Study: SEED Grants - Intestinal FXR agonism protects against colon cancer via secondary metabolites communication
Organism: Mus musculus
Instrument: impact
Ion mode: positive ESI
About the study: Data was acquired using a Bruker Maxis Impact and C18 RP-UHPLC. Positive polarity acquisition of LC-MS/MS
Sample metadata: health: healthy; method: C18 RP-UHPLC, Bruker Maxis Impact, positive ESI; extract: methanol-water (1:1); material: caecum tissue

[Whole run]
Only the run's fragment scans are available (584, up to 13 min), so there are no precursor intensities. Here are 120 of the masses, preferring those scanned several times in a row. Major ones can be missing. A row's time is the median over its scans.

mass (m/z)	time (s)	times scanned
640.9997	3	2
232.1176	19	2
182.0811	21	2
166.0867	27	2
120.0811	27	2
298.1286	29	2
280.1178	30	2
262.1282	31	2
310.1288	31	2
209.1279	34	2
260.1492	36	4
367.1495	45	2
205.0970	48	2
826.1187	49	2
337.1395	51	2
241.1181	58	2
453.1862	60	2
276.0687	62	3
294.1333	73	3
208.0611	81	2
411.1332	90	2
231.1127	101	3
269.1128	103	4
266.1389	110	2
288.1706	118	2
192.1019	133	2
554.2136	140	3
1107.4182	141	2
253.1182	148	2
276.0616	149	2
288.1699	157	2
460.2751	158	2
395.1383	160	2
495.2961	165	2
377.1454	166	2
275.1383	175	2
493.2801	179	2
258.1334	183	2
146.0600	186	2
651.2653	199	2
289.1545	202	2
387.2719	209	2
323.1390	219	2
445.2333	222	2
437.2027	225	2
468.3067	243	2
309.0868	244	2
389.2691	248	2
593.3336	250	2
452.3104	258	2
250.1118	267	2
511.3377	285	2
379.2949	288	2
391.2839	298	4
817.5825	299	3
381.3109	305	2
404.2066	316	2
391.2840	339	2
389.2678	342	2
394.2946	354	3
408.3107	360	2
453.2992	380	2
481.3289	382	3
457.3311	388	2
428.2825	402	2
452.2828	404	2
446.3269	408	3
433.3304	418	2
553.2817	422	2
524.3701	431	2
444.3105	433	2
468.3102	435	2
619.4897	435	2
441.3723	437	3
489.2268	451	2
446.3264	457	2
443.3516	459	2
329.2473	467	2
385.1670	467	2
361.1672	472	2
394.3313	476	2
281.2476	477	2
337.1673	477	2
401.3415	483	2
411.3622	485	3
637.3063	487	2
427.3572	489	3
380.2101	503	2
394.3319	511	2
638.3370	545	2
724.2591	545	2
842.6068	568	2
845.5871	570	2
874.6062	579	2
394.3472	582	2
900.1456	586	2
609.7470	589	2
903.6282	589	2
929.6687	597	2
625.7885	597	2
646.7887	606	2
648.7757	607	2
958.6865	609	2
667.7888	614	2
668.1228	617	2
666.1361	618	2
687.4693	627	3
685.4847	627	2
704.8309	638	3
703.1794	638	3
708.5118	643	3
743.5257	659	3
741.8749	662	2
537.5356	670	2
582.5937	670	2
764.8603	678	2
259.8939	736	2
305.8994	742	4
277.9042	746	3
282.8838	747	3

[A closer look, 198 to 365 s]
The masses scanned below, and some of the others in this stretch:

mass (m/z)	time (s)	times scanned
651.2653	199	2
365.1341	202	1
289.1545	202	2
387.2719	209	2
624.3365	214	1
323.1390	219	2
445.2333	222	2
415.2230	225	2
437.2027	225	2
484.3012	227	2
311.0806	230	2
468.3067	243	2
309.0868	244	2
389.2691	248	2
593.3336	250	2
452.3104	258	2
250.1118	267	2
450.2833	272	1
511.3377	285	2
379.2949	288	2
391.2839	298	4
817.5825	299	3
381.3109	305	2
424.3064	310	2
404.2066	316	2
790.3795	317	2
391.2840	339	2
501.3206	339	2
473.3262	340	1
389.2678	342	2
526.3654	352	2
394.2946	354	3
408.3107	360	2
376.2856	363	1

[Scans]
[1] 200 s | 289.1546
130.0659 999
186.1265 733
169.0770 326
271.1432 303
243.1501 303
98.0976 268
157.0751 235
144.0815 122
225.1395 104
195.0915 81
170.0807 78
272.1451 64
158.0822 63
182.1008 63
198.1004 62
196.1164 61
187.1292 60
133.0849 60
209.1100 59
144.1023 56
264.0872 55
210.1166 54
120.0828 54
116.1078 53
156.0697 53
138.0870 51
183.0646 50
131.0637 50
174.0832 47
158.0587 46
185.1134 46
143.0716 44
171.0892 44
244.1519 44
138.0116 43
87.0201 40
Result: Likely formula C16H20N2O3 ([M+H]+, ion C16H21N2O3+). A better scan would help confirm this. Estimated probability 0.85.
Chance of each structure for C16H20N2O3 [M+H]+: 2-[(2-indol-1-ylacetyl)amino]-4-methylpentanoic acid, CC(C)CC(NC(=O)Cn1ccc2ccccc21)C(=O)O (13%) | Indole-3-acetyl-L-leucine, CC(C)CC(NC(=O)Cc1c[nH]c2ccccc12)C(=O)O (4%) | 2-(3-indol-1-ylpropanoylamino)-3-methylbutanoic acid, CC(C)C(NC(=O)CCn1ccc2ccccc21)C(=O)O (3%) | N-(2-methylbutanoyl)-tryptophan, CCC(C)C(=O)NC(Cc1c[nH]c2ccccc12)C(=O)O (3%) | other (77%)
Annotated peaks: m/z 116.1078 C6H14NO+ (loss of C10H7NO2) | m/z 130.0659 C9H8N+ (loss of C7H13NO3) | m/z 144.0815 C10H10N+ (loss of C6H11NO3) | m/z 144.1023 C7H14NO2+ (loss of C9H7NO) | m/z 157.0751 C10H9N2+ (loss of C6H12O3) | m/z 158.0822 C7H12NO3+ (loss of C9H9N) | m/z 169.0770 C11H9N2+ (loss of C5H12O3) | m/z 195.0915 C13H11N2+ | m/z 225.1395 C15H17N2+ (loss of CH2O2 + H2O) | m/z 243.1501 C15H19N2O+ (loss of CH2O2) | m/z 271.1432 C16H19N2O2+ (loss of H2O)

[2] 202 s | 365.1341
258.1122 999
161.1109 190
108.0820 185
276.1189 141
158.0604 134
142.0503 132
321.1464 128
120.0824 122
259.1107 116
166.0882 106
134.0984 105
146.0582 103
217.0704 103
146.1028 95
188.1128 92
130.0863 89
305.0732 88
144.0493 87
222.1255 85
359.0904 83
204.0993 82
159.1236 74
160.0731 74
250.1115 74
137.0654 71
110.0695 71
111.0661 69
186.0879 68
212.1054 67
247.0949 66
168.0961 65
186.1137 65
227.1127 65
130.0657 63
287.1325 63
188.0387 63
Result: By mass alone: 159.1236 C6H15N4O+, 142.0503 C6H8NO3+, 130.0863 C6H12NO2+, 130.0657 C9H8N+, 111.0661 C4H7N4+.

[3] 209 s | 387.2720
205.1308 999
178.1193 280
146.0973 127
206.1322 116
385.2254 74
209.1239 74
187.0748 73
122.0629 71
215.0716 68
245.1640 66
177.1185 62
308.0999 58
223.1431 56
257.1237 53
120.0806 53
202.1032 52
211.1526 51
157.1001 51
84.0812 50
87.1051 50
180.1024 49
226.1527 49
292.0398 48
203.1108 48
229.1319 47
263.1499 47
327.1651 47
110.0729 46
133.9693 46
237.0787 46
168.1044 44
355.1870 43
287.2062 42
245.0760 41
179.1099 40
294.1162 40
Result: Ion formula C20H36N4NaO2+; adduct and structure open. A better scan would help confirm this. Estimated probability 0.92.
Annotated peaks: m/z 84.0812 C5H10N+ | m/z 120.0806 C8H10N+ | m/z 146.0973 C10H12N+ | m/z 180.1024 C10H14NO2+ | m/z 187.0748 C12H11O2+ | m/z 205.1308 C10H18N2NaO+ (loss of C10H18N2O) | m/z 211.1526 C8H20N4NaO+ (loss of C12H16O) | m/z 226.1527 C9H21N3NaO2+ (loss of C11H15N) | m/z 229.1319 C12H18N2NaO+ (loss of C8H18N2O) | m/z 245.1640 C15H21N2O+

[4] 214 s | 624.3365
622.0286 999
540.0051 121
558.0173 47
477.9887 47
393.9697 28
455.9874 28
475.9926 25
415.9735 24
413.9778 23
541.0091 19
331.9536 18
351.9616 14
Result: Tentative composition C32H50NO11+. This spectrum alone may not be enough to confirm it. Much of the strong signal is not assigned to this ion.

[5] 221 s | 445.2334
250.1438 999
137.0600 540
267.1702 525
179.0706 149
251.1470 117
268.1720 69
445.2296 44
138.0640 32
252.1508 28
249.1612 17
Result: [M+H]+ of C24H32N2O6; best candidate, uncertain: JBIR-94, COc1cc(CCC(=O)NCCCCNC(=O)CCc2ccc(O)c(OC)c2)ccc1O. Estimated probability 0.67. Likely class: Phenols.
Chance of each structure for C24H32N2O6 [M+H]+: JBIR-94, COc1cc(CCC(=O)NCCCCNC(=O)CCc2ccc(O)c(OC)c2)ccc1O (67%) | other (33%)
Annotated peaks: m/z 137.0600 C8H9O2+ | m/z 179.0706 C10H11O3+ | m/z 250.1438 C14H20NO3+ (loss of C10H13NO3) | m/z 267.1702 C14H23N2O3+ (loss of C10H10O3) | m/z 445.2296 C24H33N2O6+ precursor

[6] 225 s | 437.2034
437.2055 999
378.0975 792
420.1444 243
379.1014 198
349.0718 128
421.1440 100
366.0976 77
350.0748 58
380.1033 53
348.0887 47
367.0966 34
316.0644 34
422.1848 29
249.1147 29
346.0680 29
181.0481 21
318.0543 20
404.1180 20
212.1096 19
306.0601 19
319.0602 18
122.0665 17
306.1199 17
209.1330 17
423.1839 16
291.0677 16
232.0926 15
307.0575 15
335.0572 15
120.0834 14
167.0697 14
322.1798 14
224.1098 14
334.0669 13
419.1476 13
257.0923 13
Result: Ion formula C23H30N2NaO5+; adduct and structure open. Another ion of the same compound would help confirm this. Much of the strong signal is not assigned to this ion.

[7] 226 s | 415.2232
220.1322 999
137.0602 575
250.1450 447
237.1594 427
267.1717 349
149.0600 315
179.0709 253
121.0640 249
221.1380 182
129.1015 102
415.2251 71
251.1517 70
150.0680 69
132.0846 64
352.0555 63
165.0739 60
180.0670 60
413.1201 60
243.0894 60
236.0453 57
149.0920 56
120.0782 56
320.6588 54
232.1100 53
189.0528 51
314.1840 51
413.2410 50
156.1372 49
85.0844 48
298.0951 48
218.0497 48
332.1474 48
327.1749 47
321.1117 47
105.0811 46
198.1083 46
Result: Likely formula C23H30N2O5 ([M+H]+, ion C23H31N2O5+).

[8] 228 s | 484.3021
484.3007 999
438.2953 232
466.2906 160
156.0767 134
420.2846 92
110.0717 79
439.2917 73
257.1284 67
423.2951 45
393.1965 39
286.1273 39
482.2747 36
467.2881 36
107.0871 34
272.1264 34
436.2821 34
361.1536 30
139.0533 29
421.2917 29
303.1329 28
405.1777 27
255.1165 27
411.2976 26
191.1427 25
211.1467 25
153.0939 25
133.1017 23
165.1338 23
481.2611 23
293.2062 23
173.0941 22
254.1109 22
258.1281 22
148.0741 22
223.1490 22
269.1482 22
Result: By mass alone: 156.0767 C6H10N3O2+, 133.1017 C10H13+. Ranked ion formulas (unconfirmed): C24H42N3O7+, score 0.26.

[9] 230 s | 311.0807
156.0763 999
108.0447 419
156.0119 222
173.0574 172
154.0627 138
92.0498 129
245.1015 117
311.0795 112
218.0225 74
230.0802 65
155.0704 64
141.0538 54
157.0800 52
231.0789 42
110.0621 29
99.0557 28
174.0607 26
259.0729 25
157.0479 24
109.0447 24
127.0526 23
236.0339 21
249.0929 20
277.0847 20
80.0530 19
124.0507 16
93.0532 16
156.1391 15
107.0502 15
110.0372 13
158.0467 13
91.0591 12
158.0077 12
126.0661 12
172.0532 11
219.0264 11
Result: [M+H]+ of C12H14N4O4S, probably Sulfadimethoxine, COc1cc(NS(=O)(=O)c2ccc(N)cc2)nc(OC)n1. Estimated probability 0.78. Likely class: Benzene and substituted derivatives.
Chance of each structure for C12H14N4O4S [M+H]+: Sulfadimethoxine, COc1cc(NS(=O)(=O)c2ccc(N)cc2)nc(OC)n1 (78%) | sulphamoprine, COc1cc(OC)nc(NS(=O)(=O)c2ccc(N)cc2)n1 (9%) | Sulfadoxine, COc1ncnc(NS(=O)(=O)c2ccc(N)cc2)c1OC (5%) | other (8%)
Annotated peaks: m/z 92.0498 C6H6N+ | m/z 108.0447 C6H6NO+ | m/z 141.0538 C7H9O3+ (loss of C5H6N4OS) | m/z 154.0627 C8H10O3+• | m/z 155.0704 C8H11O3+ (loss of C4H4N4OS) | m/z 156.0119 C6H6NO2S+ (loss of C6H9N3O2) | m/z 156.0763 C6H10N3O2+ (loss of C6H5NO2S) | m/z 173.0574 C9H7N3O+• | m/z 218.0225 C6H8N3O4S+ (loss of C6H7N) | m/z 311.0795 C12H15N4O4S+ precursor

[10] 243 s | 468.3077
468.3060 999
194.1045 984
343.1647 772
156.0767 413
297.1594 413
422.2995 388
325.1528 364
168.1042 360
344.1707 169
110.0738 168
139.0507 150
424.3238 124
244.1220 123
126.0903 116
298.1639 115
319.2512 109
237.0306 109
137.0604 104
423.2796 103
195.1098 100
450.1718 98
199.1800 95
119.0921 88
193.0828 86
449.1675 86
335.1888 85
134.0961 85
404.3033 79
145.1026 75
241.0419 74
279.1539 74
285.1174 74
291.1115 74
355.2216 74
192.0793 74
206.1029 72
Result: Tentative composition C24H42N3O6+. A better scan would help confirm this.

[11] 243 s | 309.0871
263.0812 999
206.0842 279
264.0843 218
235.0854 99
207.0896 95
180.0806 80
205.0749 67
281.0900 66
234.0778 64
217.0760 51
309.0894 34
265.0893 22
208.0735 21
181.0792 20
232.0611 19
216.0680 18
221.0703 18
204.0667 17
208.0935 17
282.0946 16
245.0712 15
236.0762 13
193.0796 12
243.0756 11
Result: [M+H]+ of C17H12N2O4, probably Flazin, O=C(O)c1cc2c([nH]c3ccccc32)c(-c2ccc(CO)o2)n1. Estimated probability 0.81. Likely class: Harmala alkaloids.
Chance of each structure for C17H12N2O4 [M+H]+: Flazin, O=C(O)c1cc2c([nH]c3ccccc32)c(-c2ccc(CO)o2)n1 (81%) | other (19%)
Annotated peaks: m/z 180.0806 C13H10N+ (loss of C4H3NO4) | m/z 206.0842 C14H10N2+• | m/z 217.0760 C15H9N2+ (loss of C2H4O4) | m/z 263.0812 C16H11N2O2+ (loss of CH2O2) | m/z 309.0894 C17H13N2O4+ precursor

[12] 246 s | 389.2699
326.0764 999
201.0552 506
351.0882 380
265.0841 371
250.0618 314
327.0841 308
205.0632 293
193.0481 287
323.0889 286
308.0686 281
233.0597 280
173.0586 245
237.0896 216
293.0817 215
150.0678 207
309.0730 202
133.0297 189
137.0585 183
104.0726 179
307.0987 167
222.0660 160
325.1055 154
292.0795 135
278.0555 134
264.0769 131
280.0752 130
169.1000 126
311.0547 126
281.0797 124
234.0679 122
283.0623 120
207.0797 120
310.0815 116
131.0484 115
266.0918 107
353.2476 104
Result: Tentative composition C24H37O4+. A better scan would help confirm this. Much of the strong signal is not assigned to this ion.

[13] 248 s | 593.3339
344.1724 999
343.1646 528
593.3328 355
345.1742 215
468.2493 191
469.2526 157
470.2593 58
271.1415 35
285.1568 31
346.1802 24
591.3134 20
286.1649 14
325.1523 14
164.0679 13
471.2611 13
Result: Likely formula C33H44N4O6 ([M+H]+, ion C33H45N4O6+). Estimated probability 0.74. Likely class: Tetrapyrroles and derivatives.
Chance of each structure for C33H44N4O6 [M+H]+: CCC1=C(C)C(Cc2[nH]c(C=C3N=C(CC4NC(=O)C(C)C4CC)C(C)=C3CCC(=O)O)c(CCC(=O)O)c2C)NC1=O (in silico) (16%) | other (84%)
Annotated peaks: m/z 343.1646 C19H23N2O4+ | m/z 344.1724 C19H24N2O4+• | m/z 468.2493 C26H34N3O5+ (loss of C7H11NO) | m/z 593.3328 C33H45N4O6+ precursor

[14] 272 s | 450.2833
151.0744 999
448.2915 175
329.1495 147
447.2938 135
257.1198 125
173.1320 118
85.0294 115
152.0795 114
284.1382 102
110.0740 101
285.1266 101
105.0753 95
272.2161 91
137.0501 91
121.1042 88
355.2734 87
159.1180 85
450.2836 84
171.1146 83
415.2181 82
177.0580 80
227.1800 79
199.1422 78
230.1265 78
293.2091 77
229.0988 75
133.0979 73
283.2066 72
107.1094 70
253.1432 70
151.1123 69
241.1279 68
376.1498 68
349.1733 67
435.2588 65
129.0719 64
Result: By mass alone: 173.1320 C13H17+, 151.1123 C10H15O+.

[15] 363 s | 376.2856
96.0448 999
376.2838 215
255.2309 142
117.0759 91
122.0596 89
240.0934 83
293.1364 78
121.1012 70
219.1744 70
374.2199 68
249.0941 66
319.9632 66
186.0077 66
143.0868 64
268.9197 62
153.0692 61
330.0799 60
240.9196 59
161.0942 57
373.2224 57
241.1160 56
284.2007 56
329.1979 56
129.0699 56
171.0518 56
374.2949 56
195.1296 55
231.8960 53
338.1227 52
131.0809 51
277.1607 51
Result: Tentative composition C23H38NO3+. A better scan would help confirm this. Estimated probability 0.88.
Chance of each structure for C23H34O3 [M+NH4]+: Pregnenolone acetate, CC(=O)OC1CCC2(C)C(=CCC3C2CCC2(C)C(C(C)=O)CCC32)C1 (23%) | other (77%)
Annotated peaks: m/z 96.0448 C5H6NO+ | m/z 121.1012 C9H13+ | m/z 122.0596 C7H8NO+ | m/z 129.0699 C10H9+ | m/z 153.0692 C12H9+ | m/z 219.1744 C15H23O+ (loss of C8H15NO2) | m/z 255.2309 C16H31O2+ (loss of C7H7NO) | m/z 376.2838 C23H38NO3+ precursor

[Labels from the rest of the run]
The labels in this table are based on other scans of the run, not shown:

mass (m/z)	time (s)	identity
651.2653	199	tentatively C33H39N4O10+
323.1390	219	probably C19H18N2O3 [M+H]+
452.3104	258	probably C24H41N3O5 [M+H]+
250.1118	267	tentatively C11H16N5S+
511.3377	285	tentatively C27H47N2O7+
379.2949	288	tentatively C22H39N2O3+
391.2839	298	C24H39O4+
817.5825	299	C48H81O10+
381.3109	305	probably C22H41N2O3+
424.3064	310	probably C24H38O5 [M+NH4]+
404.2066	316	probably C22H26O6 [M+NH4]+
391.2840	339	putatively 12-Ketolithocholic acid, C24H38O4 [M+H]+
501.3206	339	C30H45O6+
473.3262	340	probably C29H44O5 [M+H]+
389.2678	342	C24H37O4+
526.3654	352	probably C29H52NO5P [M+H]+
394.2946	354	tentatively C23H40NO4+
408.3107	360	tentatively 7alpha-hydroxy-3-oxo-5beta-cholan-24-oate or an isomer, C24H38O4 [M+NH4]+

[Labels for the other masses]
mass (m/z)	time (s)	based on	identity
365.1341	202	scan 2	unknown
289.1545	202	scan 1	probably C16H20N2O3 [M+H]+
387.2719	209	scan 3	probably C20H36N4NaO2+
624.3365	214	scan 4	tentatively C32H50NO11+ (the spectrum may be mixed)
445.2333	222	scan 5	tentatively JBIR-94, C24H32N2O6 [M+H]+
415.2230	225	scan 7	probably C23H30N2O5 [M+H]+
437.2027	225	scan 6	probably C23H30N2NaO5+ (the spectrum may be mixed)
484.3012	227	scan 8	unknown
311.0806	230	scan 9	likely Sulfadimethoxine, C12H14N4O4S [M+H]+, often an added standard
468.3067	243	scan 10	tentatively C24H42N3O6+
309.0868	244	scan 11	likely Flazin, C17H12N2O4 [M+H]+
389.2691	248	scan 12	tentatively C24H37O4+ (the spectrum may be mixed)
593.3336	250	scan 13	probably C33H44N4O6 [M+H]+
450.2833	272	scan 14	unknown
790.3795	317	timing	probably [2M+NH4]+ of the molecule that gives 404.2066 (C22H26O6)
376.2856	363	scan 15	tentatively C23H38NO3+

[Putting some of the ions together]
- At 316 s, 2 masses probably come from one molecule, C22H26O6: 404.2066 [M+NH4]+ and 790.3795 [2M+NH4]+.